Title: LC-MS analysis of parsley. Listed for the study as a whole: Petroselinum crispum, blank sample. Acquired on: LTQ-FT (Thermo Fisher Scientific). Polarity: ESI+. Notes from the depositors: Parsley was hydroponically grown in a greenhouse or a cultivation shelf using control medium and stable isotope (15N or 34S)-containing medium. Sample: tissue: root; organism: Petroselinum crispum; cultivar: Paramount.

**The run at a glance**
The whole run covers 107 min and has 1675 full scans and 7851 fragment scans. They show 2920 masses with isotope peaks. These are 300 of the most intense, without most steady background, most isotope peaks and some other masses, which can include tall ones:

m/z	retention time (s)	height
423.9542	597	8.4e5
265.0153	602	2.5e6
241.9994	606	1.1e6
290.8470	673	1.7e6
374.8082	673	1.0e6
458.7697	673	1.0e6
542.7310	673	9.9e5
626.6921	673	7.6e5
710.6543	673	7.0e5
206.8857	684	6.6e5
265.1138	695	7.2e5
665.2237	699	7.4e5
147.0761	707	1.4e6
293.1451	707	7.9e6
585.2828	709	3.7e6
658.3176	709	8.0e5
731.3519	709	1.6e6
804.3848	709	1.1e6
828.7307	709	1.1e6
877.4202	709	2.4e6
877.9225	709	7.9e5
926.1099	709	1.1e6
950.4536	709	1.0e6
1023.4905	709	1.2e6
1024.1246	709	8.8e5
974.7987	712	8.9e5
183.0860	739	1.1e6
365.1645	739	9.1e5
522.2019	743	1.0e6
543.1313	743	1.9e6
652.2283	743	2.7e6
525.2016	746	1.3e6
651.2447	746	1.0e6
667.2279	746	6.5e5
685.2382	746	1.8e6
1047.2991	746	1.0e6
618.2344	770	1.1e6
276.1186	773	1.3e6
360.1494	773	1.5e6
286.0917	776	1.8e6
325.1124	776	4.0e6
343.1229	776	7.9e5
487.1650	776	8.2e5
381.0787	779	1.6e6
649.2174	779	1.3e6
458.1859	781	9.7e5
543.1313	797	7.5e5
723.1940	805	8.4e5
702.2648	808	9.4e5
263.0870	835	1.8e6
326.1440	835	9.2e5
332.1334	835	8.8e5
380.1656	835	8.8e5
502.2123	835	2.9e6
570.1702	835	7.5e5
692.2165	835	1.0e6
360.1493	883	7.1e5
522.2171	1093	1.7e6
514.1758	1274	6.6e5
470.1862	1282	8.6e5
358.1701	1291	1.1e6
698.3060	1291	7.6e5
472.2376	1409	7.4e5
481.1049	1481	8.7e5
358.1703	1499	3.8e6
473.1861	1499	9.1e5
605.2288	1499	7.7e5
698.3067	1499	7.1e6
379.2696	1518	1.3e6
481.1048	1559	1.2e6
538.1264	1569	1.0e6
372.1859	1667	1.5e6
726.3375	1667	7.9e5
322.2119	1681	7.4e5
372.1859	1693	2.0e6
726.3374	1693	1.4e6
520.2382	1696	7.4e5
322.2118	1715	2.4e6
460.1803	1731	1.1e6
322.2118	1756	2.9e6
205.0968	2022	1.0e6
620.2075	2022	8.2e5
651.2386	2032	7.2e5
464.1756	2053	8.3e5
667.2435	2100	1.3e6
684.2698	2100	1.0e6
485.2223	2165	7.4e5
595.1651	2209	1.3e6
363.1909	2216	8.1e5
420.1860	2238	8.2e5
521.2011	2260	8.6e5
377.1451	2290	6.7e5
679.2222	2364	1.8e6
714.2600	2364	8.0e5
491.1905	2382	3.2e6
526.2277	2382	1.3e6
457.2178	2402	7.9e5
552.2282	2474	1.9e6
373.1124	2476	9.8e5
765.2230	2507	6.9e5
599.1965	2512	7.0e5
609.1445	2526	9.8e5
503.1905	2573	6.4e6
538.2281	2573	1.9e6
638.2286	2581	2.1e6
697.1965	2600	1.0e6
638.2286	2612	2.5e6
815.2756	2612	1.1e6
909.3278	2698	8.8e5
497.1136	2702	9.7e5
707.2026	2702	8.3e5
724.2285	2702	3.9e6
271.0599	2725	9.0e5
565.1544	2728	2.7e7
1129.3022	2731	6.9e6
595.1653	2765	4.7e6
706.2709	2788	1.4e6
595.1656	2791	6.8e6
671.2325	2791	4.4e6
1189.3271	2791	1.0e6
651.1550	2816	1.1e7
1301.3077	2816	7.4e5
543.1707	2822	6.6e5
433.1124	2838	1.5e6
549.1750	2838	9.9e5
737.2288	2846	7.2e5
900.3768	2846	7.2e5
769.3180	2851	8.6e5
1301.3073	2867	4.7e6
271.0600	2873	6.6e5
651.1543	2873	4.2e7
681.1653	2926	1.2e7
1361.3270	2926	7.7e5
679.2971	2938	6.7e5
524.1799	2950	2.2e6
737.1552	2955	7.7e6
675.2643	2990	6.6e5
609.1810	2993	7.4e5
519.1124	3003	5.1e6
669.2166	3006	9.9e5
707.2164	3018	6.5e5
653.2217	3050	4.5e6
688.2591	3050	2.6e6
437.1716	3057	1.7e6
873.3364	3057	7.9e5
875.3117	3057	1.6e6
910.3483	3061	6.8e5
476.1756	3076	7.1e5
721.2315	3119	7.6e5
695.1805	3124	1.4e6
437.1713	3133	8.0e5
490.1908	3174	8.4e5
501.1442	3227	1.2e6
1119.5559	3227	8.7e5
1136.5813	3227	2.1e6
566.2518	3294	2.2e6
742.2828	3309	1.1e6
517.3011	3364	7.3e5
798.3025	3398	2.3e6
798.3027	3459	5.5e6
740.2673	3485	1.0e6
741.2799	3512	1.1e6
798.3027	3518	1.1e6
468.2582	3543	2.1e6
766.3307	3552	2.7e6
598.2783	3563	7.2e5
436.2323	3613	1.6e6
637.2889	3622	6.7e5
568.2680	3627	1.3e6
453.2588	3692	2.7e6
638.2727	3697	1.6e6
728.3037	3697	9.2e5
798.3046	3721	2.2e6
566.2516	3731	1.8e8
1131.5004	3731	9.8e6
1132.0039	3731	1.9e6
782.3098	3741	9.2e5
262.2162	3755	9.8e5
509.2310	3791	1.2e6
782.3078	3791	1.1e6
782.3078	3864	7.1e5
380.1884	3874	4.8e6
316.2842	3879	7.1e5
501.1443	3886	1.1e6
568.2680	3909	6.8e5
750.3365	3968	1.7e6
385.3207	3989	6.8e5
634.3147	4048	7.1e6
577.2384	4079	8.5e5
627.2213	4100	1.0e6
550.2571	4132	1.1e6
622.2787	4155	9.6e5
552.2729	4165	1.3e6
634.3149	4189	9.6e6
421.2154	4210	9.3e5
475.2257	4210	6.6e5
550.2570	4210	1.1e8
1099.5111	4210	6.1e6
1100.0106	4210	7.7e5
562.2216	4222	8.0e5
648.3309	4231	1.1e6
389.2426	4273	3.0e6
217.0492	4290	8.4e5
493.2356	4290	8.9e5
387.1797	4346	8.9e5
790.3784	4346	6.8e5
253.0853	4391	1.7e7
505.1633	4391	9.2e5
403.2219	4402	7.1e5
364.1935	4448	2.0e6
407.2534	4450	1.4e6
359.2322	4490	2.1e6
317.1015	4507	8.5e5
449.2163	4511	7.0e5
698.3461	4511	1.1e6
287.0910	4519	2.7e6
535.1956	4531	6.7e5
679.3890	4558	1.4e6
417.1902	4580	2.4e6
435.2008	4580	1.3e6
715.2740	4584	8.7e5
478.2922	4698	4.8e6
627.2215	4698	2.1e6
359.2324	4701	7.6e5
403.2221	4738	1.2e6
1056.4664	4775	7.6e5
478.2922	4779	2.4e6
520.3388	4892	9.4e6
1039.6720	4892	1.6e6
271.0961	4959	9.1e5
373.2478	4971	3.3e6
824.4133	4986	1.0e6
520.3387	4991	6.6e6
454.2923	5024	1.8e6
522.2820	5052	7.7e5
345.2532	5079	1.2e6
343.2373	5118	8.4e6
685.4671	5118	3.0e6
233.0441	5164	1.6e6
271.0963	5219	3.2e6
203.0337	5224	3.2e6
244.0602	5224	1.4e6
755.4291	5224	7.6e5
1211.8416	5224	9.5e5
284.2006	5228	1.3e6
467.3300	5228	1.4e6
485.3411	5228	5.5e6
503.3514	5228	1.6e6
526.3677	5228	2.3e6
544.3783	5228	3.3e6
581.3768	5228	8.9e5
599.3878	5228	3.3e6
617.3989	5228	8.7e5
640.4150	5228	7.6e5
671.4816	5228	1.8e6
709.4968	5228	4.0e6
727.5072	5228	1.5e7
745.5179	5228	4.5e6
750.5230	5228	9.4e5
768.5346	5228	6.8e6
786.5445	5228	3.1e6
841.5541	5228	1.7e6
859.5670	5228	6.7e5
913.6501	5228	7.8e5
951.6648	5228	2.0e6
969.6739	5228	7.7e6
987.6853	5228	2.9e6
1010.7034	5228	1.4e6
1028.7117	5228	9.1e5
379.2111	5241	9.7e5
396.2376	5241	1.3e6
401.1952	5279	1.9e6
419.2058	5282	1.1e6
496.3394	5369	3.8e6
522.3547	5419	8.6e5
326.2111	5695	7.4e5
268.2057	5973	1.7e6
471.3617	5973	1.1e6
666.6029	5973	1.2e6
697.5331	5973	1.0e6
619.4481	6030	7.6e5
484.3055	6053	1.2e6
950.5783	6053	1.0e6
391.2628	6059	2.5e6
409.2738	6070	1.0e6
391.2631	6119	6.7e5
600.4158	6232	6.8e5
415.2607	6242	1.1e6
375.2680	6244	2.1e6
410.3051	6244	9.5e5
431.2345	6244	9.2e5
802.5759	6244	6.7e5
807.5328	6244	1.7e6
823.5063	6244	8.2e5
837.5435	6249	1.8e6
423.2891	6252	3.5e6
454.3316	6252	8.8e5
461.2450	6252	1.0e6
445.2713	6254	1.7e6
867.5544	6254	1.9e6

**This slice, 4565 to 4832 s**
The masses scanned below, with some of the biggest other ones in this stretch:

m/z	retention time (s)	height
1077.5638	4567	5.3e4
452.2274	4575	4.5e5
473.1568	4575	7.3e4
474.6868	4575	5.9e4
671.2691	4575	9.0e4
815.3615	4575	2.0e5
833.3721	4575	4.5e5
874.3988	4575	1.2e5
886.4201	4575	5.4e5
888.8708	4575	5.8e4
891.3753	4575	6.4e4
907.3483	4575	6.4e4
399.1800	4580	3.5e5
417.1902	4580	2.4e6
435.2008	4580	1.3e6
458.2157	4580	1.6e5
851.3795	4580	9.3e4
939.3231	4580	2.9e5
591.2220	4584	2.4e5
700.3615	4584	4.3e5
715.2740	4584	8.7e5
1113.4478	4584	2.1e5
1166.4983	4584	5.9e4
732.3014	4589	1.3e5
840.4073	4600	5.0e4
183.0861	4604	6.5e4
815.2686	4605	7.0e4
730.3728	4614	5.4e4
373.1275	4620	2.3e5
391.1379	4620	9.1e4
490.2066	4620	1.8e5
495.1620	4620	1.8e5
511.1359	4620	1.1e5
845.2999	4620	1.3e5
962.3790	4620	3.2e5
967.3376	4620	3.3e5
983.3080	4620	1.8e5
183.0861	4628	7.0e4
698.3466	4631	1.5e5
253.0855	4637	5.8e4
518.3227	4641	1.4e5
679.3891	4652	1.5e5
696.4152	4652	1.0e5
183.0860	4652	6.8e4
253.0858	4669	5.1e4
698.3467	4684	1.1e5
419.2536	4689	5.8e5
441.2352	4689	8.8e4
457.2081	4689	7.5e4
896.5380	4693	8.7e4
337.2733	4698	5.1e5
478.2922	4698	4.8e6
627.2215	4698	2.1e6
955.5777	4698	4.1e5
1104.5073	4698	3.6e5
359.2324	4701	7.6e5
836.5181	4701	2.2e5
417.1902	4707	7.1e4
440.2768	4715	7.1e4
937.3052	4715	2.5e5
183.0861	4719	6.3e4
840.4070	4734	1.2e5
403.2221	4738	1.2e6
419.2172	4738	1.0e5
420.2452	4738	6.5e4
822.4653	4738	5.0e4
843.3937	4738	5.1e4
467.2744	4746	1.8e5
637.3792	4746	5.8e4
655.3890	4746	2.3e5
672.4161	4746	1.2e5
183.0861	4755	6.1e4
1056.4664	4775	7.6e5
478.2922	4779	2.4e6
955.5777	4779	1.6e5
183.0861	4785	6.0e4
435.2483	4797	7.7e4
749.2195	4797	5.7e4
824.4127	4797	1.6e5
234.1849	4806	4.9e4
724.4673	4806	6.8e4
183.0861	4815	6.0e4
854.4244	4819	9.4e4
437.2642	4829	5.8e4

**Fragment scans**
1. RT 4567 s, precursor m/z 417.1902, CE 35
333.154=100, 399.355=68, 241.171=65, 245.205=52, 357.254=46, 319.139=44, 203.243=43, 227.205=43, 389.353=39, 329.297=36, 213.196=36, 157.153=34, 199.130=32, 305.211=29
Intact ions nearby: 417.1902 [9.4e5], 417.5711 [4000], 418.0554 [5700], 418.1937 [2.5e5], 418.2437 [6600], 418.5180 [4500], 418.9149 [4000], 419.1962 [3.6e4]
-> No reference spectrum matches. No confident formula.

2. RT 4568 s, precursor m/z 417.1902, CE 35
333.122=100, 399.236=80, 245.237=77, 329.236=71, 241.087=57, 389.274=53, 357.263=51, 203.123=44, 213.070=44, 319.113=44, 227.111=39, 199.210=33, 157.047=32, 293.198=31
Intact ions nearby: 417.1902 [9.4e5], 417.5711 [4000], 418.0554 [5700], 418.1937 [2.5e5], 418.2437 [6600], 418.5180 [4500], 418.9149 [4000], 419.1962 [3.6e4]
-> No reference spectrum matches. No confident formula.

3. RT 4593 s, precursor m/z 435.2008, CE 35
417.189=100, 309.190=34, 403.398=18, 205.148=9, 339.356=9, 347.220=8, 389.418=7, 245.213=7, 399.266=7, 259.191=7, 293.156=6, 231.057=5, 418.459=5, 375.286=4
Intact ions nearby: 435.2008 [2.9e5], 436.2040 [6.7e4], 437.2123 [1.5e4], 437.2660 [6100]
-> Ion formula probably C23H31O8+.
Assigned peaks:
417.189 C23H29O7+ loss of H2O

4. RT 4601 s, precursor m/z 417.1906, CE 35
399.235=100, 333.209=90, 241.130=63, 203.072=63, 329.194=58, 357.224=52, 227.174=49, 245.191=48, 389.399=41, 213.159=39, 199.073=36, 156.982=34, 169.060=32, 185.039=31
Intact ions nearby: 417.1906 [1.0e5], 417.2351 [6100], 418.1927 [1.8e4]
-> Elutes with scan 3, whose fragments include this mass, so it may be a piece broken off in the ion source. From this scan alone: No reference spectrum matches. No confident formula. Fragments with one fitting formula: 169.060 C7H9N2O3+.

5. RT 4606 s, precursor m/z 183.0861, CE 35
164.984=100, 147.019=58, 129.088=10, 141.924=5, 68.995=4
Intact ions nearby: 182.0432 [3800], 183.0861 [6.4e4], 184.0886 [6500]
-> Ion formula probably C6H15O6+. This scan alone may not settle the call. Some main peaks are unassigned, so the spectrum may be mixed.

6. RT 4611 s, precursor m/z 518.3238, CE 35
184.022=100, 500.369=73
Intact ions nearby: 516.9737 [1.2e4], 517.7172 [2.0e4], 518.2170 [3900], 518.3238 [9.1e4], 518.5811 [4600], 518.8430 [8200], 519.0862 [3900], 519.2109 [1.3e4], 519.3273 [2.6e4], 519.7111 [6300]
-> Ion formula probably C26H49NO7P+. This scan alone may not settle the call.

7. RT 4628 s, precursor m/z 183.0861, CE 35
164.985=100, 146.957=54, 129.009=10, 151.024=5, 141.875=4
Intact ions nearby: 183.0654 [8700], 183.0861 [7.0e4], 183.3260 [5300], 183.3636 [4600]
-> Ion formula probably C6H15O6+. This scan alone may not settle the call. Some main peaks are unassigned, so the spectrum may be mixed.

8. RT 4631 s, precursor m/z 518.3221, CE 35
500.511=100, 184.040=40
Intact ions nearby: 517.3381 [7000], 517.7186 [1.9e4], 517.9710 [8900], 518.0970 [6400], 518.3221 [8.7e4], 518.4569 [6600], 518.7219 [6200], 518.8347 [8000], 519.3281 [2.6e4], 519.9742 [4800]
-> Ion formula probably C26H49NO7P+. This scan alone may not settle the call. Some main peaks are unassigned, so the spectrum may be mixed.

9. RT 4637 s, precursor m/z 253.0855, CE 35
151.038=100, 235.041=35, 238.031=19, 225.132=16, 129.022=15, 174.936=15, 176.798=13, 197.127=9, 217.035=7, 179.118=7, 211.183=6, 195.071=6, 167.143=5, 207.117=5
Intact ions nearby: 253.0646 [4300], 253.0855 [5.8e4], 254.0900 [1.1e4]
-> Ion formula probably C16H13O3+.

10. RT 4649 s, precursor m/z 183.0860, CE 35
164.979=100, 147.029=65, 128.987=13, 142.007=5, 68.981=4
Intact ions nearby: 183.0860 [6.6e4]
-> Ion formula probably C6H15O6+. This scan alone may not settle the call. Some main peaks are unassigned, so the spectrum may be mixed.

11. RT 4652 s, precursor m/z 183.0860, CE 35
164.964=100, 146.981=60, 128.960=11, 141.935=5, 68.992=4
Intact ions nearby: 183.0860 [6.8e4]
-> Ion formula probably C6H15O6+. This scan alone may not settle the call. Some main peaks are unassigned, so the spectrum may be mixed.

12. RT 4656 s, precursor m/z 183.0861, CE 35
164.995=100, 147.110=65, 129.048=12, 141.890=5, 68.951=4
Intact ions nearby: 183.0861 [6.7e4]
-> Ion formula probably C6H15O6+. Some main peaks are unassigned, so the spectrum may be mixed.

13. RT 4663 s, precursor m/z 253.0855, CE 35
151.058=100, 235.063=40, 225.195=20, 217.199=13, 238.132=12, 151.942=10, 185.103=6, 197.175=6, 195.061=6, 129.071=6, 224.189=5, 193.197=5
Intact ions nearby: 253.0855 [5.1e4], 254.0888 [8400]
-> Ion formula probably C16H13O3+. This scan alone may not settle the call. Some main peaks are unassigned, so the spectrum may be mixed.

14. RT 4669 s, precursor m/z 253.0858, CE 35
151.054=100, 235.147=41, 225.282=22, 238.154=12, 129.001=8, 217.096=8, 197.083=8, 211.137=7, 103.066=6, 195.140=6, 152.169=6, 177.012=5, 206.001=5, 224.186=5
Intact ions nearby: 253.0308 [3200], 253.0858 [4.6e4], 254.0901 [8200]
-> Ion formula probably C16H13O3+.
Assigned peaks:
151.054 C12H7+ loss of C4H6O3

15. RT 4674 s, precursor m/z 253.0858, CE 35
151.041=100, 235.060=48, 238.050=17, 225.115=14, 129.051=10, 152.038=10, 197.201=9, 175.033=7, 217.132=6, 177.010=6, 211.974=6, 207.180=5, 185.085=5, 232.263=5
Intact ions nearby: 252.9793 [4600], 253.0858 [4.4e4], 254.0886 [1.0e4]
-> Ion formula probably C16H13O3+. This scan alone may not settle the call. Some main peaks are unassigned, so the spectrum may be mixed.

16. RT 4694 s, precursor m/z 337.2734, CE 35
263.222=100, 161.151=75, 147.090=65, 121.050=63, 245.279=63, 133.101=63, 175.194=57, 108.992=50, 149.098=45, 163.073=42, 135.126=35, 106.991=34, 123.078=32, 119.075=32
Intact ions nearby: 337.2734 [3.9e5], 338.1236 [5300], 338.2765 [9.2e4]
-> Ion formula probably C21H37O3+. Some main peaks are unassigned, so the spectrum may be mixed.

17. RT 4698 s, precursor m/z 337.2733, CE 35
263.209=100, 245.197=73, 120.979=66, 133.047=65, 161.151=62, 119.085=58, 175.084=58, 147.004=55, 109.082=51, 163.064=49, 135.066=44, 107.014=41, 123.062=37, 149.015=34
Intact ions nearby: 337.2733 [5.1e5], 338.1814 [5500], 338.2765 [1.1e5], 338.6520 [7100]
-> Ion formula probably C21H37O3+. Some main peaks are unassigned, so the spectrum may be mixed.

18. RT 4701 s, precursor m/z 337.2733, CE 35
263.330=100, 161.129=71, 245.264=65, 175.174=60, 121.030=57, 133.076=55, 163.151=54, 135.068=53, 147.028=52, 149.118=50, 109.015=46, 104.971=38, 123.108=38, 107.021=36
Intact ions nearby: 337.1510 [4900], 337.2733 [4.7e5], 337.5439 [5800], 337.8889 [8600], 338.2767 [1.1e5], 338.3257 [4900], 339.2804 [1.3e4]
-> Ion formula probably C21H37O3+. Some main peaks are unassigned, so the spectrum may be mixed.

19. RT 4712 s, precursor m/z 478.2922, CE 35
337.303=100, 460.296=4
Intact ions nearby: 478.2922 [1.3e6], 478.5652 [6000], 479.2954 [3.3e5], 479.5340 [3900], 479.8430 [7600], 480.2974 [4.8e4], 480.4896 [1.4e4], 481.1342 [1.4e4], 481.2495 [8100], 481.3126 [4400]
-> Ion formula probably C23H45NO7P+.

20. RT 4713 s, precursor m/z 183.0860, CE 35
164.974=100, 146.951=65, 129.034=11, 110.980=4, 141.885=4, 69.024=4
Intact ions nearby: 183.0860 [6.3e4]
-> Ion formula probably C6H15O6+. Some main peaks are unassigned, so the spectrum may be mixed.

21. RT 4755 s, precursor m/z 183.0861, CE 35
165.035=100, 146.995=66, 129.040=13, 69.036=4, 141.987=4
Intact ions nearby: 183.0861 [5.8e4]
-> Ion formula probably C6H15O6+. Some main peaks are unassigned, so the spectrum may be mixed.

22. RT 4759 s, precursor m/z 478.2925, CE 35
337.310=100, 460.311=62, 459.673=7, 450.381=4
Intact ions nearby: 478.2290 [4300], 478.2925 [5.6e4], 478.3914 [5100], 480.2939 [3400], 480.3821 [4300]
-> Ion formula probably C23H45NO7P+. This scan alone may not settle the call.
Assigned peaks:
337.310 C22H41O2+ loss of CH4NO5P

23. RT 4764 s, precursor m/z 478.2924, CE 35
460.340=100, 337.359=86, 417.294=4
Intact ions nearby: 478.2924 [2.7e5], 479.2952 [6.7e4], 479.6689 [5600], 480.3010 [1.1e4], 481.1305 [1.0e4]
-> Ion formula probably C23H45NO7P+. This scan alone may not settle the call. Some main peaks are unassigned, so the spectrum may be mixed.

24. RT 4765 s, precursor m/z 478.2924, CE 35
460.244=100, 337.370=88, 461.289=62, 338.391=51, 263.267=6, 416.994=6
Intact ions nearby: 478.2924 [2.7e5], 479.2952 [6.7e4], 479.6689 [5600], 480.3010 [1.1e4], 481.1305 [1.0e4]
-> Ion formula probably C23H45NO7P+. This scan alone may not settle the call. Some main peaks are unassigned, so the spectrum may be mixed.

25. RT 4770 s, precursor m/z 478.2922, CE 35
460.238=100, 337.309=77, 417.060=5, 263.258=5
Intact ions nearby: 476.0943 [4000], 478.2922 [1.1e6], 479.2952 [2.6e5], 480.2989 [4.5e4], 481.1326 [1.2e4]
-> Ion formula probably C23H45NO7P+. This scan alone may not settle the call. Some main peaks are unassigned, so the spectrum may be mixed.

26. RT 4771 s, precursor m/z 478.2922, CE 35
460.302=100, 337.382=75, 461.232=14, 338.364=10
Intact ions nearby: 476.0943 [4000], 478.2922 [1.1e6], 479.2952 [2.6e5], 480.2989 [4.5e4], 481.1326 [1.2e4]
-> Ion formula probably C23H45NO7P+. This scan alone may not settle the call. Some main peaks are unassigned, so the spectrum may be mixed.

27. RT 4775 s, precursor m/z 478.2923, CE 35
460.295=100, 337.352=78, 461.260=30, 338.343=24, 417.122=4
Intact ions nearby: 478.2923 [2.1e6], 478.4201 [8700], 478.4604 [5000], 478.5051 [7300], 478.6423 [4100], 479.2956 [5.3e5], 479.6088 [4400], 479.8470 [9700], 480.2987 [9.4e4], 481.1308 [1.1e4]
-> Ion formula probably C23H45NO7P+. This scan alone may not settle the call. Some main peaks are unassigned, so the spectrum may be mixed.

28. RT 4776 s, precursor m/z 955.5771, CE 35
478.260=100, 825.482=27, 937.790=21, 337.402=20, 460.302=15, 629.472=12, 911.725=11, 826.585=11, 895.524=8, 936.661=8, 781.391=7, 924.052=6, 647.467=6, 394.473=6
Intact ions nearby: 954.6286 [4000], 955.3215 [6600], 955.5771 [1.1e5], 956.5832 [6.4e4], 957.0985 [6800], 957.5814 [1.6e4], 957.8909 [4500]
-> A weak lead: LPE 18:2, C23H44NO7P, [2M+H]+. This ion alone may not settle the call.
Assigned peaks:
460.302 C20H47NO8P+
478.260 C29H36NO5+
629.472 C34H65N2O8+
895.524 C43H81N2O13P2+ loss of C3H8O

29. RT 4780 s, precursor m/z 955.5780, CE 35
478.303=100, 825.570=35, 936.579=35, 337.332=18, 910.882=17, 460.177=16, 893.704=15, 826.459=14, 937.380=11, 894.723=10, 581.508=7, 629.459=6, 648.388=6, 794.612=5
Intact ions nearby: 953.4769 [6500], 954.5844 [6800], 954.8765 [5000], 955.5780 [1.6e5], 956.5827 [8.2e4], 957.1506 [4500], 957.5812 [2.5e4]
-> Ion formula probably C46H89N2O14P2+. This ion alone may not settle the call.

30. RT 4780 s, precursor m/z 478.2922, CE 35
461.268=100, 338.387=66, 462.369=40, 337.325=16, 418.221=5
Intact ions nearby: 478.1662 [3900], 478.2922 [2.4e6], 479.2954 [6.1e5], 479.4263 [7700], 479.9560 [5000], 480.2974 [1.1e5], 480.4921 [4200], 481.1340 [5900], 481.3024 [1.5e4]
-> Ion formula probably C23H45NO7P+. This scan alone may not settle the call. Some main peaks are unassigned, so the spectrum may be mixed.

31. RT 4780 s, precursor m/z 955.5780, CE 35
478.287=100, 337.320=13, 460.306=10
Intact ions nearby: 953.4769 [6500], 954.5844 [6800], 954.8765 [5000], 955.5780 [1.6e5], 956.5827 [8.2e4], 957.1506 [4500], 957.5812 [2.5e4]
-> A weak lead: LPE 18:2, C23H44NO7P, [2M+H]+. This ion alone may not settle the call.
Assigned peaks:
337.320 C21H41N2O+
460.306 C27H42NO5+

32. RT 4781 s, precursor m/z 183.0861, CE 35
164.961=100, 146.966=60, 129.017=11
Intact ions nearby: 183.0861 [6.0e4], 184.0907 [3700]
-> Ion formula probably C6H15O6+. Some main peaks are unassigned, so the spectrum may be mixed.

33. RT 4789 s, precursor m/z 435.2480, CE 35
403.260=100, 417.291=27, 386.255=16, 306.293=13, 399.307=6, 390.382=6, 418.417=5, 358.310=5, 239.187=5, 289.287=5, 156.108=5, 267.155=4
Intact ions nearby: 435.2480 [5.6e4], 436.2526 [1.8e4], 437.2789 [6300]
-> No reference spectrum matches. Ranked ion formulas (unconfirmed): C23H35N2O6+, score 0.10.

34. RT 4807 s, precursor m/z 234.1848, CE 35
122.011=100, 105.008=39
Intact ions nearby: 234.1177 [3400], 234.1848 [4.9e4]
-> Ion formula probably C15H24NO+. This scan alone may not settle the call. Some main peaks are unassigned, so the spectrum may be mixed.

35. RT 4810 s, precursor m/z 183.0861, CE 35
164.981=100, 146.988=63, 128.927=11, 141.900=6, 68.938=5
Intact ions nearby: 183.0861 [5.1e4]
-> Ion formula probably C6H15O6+. Some main peaks are unassigned, so the spectrum may be mixed.

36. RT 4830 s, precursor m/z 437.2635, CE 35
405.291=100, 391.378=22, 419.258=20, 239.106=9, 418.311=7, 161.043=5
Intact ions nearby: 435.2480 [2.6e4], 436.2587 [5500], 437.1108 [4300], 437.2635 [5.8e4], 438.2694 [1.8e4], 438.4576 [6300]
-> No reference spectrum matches. Ranked ion formulas (unconfirmed): C27H37N2OS+, score 0.08.

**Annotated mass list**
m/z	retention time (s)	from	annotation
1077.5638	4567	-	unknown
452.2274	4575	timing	probably [M+NH4]+ of the molecule that gives 435.2008 (tentatively C23H30O8)
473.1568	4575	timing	probably [M+K]+ of the molecule that gives 435.2008 (tentatively C23H30O8)
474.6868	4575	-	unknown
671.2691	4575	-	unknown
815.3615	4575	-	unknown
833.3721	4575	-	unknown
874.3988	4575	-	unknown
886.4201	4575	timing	probably [2M+NH4]+ of the molecule that gives 435.2008 (tentatively C23H30O8)
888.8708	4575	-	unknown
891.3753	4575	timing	probably [2M+Na]+ of the molecule that gives 435.2008 (tentatively C23H30O8)
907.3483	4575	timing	probably [2M+K]+ of the molecule that gives 435.2008 (tentatively C23H30O8)
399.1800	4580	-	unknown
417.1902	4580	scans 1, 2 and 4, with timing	probably an in-source fragment of the molecule that gives 435.2008 (tentatively C23H30O8)
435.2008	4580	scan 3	tentatively C23H31O8+, which with 452.2274, 473.1568, 891.3753, 886.4201, 907.3483 and 417.1902 fits [M+H]+ of C23H30O8
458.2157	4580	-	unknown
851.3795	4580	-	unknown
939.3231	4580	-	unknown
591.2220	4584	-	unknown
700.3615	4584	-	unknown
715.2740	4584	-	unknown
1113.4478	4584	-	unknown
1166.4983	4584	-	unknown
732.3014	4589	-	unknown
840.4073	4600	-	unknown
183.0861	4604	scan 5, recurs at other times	tentatively C6H15O6+ (the spectrum may be mixed) (perhaps background, or a peak's tail)
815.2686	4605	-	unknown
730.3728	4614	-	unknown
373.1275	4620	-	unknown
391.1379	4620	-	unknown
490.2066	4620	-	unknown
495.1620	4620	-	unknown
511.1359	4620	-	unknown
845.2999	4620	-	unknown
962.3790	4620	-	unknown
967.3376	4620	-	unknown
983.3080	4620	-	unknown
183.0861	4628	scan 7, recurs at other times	tentatively C6H15O6+ (the spectrum may be mixed) (perhaps background, or a peak's tail)
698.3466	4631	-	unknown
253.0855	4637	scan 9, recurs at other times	tentatively C16H13O3+ (perhaps background, or a peak's tail)
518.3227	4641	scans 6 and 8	tentatively C26H49NO7P+
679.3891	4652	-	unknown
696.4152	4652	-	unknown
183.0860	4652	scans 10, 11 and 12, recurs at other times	tentatively C6H15O6+ (the spectrum may be mixed) (perhaps background, or a peak's tail)
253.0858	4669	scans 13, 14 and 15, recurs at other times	tentatively C16H13O3+ (the spectrum may be mixed) (perhaps background, or a peak's tail)
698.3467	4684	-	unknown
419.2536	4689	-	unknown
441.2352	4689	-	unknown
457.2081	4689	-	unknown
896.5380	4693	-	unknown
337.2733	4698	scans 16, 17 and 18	tentatively C21H37O3+ (the spectrum may be mixed)
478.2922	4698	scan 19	tentatively C23H45NO7P+
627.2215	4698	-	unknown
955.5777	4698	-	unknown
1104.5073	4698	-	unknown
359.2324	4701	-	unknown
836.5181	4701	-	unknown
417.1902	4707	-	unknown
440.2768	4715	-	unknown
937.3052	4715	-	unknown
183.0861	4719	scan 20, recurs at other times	tentatively C6H15O6+ (the spectrum may be mixed) (perhaps background, or a peak's tail)
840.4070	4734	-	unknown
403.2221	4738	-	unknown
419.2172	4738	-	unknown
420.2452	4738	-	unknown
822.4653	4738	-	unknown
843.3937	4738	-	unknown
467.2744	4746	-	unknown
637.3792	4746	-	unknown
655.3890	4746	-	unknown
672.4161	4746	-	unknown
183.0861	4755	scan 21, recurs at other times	tentatively C6H15O6+ (the spectrum may be mixed) (perhaps background, or a peak's tail)
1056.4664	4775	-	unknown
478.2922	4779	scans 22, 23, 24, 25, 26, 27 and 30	tentatively C23H45NO7P+
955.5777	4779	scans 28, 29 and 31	tentatively LPE 18:2, C23H44NO7P [2M+H]+
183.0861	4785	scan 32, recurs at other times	tentatively C6H15O6+ (the spectrum may be mixed) (perhaps background, or a peak's tail)
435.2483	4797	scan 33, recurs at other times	unknown (perhaps background, or a peak's tail)
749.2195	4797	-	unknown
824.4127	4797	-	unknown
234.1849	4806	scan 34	tentatively C15H24NO+ (the spectrum may be mixed)
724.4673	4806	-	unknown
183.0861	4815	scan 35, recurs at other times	tentatively C6H15O6+ (the spectrum may be mixed) (perhaps background, or a peak's tail)
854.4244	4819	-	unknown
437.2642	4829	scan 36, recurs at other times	unknown (perhaps background, or a peak's tail)

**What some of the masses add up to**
- At 4580 s, 7 masses probably come from one molecule, C23H30O8: 435.2008 [M+H]+, 452.2274 [M+NH4]+, 473.1568 [M+K]+, 891.3753 [2M+Na]+, 886.4201 [2M+NH4]+, 907.3483 [2M+K]+ and 417.1902 fragment.